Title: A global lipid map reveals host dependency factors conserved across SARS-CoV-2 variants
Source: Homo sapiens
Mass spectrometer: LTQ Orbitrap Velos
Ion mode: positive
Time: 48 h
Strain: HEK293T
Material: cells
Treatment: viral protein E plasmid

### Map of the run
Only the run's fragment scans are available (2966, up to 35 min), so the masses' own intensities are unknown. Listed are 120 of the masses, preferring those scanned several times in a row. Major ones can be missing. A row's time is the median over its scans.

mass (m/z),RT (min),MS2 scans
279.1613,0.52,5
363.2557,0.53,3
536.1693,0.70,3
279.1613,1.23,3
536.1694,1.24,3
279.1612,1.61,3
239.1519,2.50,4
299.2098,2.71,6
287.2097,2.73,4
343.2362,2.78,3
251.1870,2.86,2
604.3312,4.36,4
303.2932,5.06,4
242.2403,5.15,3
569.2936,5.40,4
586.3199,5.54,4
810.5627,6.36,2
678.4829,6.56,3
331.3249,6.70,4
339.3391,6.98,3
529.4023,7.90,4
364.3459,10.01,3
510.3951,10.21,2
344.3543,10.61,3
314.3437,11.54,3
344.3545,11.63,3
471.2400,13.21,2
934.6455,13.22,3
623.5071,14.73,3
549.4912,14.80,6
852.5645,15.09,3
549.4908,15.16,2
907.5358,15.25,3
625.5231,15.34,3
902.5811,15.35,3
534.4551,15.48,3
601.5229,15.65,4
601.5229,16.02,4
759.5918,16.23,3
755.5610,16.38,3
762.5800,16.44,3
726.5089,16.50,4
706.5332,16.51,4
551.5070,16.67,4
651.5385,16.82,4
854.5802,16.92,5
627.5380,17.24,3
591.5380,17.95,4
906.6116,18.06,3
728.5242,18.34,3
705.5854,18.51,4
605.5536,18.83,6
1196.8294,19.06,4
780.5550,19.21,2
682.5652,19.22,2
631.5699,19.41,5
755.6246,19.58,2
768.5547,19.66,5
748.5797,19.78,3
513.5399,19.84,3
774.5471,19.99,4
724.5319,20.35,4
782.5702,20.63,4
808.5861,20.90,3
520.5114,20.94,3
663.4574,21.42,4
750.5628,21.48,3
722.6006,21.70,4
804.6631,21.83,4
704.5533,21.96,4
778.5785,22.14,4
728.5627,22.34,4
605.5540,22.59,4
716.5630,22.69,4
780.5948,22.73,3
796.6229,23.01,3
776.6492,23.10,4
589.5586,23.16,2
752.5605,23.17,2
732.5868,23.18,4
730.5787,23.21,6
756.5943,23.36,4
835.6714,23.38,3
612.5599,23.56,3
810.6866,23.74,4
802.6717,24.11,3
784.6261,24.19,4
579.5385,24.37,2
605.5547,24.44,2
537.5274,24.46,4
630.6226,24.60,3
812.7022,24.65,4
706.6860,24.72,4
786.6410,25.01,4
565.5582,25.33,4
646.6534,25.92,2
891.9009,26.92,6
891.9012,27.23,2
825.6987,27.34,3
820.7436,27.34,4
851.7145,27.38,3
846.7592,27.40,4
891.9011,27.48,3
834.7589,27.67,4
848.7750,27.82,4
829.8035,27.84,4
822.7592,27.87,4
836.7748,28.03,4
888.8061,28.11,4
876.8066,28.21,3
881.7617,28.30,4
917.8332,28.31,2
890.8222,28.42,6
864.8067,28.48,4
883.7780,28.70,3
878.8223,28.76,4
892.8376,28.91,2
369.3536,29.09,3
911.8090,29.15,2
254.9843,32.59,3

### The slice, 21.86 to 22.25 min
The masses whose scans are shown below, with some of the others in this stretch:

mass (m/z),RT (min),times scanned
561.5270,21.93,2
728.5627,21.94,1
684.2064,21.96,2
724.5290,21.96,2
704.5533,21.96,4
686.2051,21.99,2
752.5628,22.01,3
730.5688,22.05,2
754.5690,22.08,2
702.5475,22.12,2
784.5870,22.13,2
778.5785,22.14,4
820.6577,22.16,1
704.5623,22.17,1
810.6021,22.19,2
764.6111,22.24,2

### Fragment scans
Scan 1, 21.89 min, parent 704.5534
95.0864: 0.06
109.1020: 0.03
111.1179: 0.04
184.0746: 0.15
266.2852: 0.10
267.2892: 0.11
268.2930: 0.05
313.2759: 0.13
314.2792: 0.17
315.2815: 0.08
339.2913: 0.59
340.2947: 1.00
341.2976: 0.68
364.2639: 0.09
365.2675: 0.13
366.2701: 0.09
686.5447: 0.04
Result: Ion formula probably C39H77NO7P+. The selected precursor is its M+2 isotope peak.

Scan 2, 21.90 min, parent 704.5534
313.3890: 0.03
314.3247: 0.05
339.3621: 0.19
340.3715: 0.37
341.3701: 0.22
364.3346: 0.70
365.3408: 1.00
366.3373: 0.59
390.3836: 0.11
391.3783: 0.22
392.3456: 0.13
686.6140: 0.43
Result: Ion formula probably C39H77NO7P+. The selected precursor is its M+2 isotope peak.

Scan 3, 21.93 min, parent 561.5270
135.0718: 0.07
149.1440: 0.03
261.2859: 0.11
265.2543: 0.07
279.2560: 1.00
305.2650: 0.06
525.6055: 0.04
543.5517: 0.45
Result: Ion formula probably C37H69O3+. This scan alone may not settle the call. Some main peaks are unassigned, so the spectrum may be mixed.

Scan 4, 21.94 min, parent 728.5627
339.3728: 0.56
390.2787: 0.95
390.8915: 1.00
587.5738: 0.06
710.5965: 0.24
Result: Ion formula probably C41H79NO7P+. Some main peaks are unassigned, so the spectrum may be mixed.

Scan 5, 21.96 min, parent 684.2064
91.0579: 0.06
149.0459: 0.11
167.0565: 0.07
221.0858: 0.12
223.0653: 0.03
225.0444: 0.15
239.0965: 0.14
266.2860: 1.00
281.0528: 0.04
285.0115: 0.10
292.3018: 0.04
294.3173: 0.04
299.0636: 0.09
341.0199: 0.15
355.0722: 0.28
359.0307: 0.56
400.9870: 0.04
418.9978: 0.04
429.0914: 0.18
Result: Likely siloxane background ion. (p = 0.95)

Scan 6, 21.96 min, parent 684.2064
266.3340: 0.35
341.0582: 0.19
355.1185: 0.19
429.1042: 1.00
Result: Likely siloxane background ion. This scan alone may not settle the call. (p = 0.93)

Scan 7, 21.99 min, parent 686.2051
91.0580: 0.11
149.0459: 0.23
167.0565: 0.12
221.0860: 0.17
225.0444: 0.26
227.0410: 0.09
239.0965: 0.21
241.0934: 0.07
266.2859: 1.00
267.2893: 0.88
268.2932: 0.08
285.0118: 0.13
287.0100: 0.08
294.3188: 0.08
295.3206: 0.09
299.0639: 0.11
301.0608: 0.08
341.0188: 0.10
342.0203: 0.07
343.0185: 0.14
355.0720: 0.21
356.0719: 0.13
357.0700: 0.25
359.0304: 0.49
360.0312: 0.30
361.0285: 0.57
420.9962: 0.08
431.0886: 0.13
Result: Likely siloxane background ion. (p = 0.95)

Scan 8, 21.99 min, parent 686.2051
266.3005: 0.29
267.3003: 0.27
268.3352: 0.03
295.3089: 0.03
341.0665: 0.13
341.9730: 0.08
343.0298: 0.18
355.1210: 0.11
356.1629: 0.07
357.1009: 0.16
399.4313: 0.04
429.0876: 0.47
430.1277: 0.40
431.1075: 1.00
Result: Likely siloxane background ion. This scan alone may not settle the call. (p = 0.93)

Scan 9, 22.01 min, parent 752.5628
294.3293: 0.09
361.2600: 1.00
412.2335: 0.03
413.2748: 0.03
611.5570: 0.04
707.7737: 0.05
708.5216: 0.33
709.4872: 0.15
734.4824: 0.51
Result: Ion formula probably C43H79NO7P+.

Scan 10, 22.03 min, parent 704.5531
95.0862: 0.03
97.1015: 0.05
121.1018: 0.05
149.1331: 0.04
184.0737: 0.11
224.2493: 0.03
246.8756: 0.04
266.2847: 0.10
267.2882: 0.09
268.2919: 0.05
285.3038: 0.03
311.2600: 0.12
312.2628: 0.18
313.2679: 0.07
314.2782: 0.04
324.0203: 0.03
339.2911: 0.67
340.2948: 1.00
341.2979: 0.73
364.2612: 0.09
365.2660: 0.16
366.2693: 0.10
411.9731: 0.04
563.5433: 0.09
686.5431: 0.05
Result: By mass alone: 121.1018 C9H13+, 97.1015 C7H13+. Formula: undetermined. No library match.

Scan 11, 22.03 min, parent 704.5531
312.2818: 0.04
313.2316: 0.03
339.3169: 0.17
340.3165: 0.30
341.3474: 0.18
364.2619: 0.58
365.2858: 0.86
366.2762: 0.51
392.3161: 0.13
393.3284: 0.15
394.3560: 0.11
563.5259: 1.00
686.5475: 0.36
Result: Ion formula probably C39H77NO7P+. The selected precursor is its M+2 isotope peak.

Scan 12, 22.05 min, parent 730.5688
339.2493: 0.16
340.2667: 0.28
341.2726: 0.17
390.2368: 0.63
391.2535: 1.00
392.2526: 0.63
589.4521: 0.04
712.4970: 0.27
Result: Ion formula probably C41H79NO7P+. The selected precursor is its M+2 isotope peak. (p = 0.52)

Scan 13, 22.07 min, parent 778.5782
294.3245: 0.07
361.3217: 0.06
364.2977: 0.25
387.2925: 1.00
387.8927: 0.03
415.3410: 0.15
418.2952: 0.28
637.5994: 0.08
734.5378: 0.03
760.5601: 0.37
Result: Ion formula probably C45H81NO7P+.

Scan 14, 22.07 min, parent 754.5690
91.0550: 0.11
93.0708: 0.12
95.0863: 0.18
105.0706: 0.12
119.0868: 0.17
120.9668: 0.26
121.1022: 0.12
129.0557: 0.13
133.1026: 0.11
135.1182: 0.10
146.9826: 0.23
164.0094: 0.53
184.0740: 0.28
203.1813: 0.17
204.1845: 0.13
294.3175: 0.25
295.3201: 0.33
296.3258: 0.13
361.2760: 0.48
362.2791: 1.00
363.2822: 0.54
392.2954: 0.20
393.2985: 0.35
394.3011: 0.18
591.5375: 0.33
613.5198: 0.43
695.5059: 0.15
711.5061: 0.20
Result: By mass alone: 129.0557 C6H9O3+, 121.1022 C9H13+, 119.0868 C9H11+, 105.0706 C8H9+, 95.0863 C7H11+, 93.0708 C7H9+, 91.0550 C7H7+. Formula: undetermined. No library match.

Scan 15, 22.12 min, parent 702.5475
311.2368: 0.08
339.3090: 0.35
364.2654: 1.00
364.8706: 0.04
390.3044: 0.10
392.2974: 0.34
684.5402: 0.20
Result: Ion formula C39H77NO7P+; adduct and structure open. (p = 0.90). Likely class: Glycerophospholipids. This scan alone may not settle the call.
Assigned peaks:
311.2368 = C15H36O4P+
364.2654 = C25H34NO+

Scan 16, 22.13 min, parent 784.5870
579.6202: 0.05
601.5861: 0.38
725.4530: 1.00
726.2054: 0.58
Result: Ion formula probably C42H84NNaO8P+. This scan alone may not settle the call. Some main peaks are unassigned, so the spectrum may be mixed.

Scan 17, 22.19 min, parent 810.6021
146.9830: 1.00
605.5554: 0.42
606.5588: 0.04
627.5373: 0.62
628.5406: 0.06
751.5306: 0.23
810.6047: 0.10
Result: Ion formula C44H86NNaO8P+; adduct and structure open. This scan alone may not settle the call. (p = 0.92).
Assigned peaks:
146.9830 = C2H5NaO4P+
605.5554 = C39H73O4+
751.5306 = C41H77NaO8P+ loss of C3H9N
810.6047 = C44H86NNaO8P+ (precursor)

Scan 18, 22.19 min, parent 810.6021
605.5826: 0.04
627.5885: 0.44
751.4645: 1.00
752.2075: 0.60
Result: Ion formula C44H86NNaO8P+; adduct and structure open. This scan alone may not settle the call. Some main peaks are unassigned, so the spectrum may be mixed.

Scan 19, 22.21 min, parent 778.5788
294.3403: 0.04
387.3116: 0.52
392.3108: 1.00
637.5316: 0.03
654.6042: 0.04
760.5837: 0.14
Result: Ion formula C45H81NO7P+; adduct and structure open. (p = 0.98) Likely class: Glycerophospholipids. This scan alone may not settle the call.

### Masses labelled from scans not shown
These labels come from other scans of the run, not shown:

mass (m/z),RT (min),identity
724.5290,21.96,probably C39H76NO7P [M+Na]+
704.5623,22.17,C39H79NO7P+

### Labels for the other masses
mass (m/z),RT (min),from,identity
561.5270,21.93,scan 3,tentatively C37H69O3+ (the spectrum may be mixed)
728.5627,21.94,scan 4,tentatively C41H79NO7P+ (the spectrum may be mixed)
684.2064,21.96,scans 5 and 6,probably a siloxane background ion
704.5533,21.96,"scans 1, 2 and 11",perhaps an isotope peak of C39H77NO7P+
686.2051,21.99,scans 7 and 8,probably a siloxane background ion
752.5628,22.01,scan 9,tentatively C43H79NO7P+
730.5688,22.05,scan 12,perhaps an isotope peak of C41H79NO7P+
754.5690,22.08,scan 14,unassigned
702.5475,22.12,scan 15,probably C39H77NO7P+
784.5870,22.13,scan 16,tentatively C42H84NNaO8P+ (the spectrum may be mixed)
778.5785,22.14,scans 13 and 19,tentatively C45H81NO7P+
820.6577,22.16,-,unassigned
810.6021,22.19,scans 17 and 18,probably C44H86NNaO8P+
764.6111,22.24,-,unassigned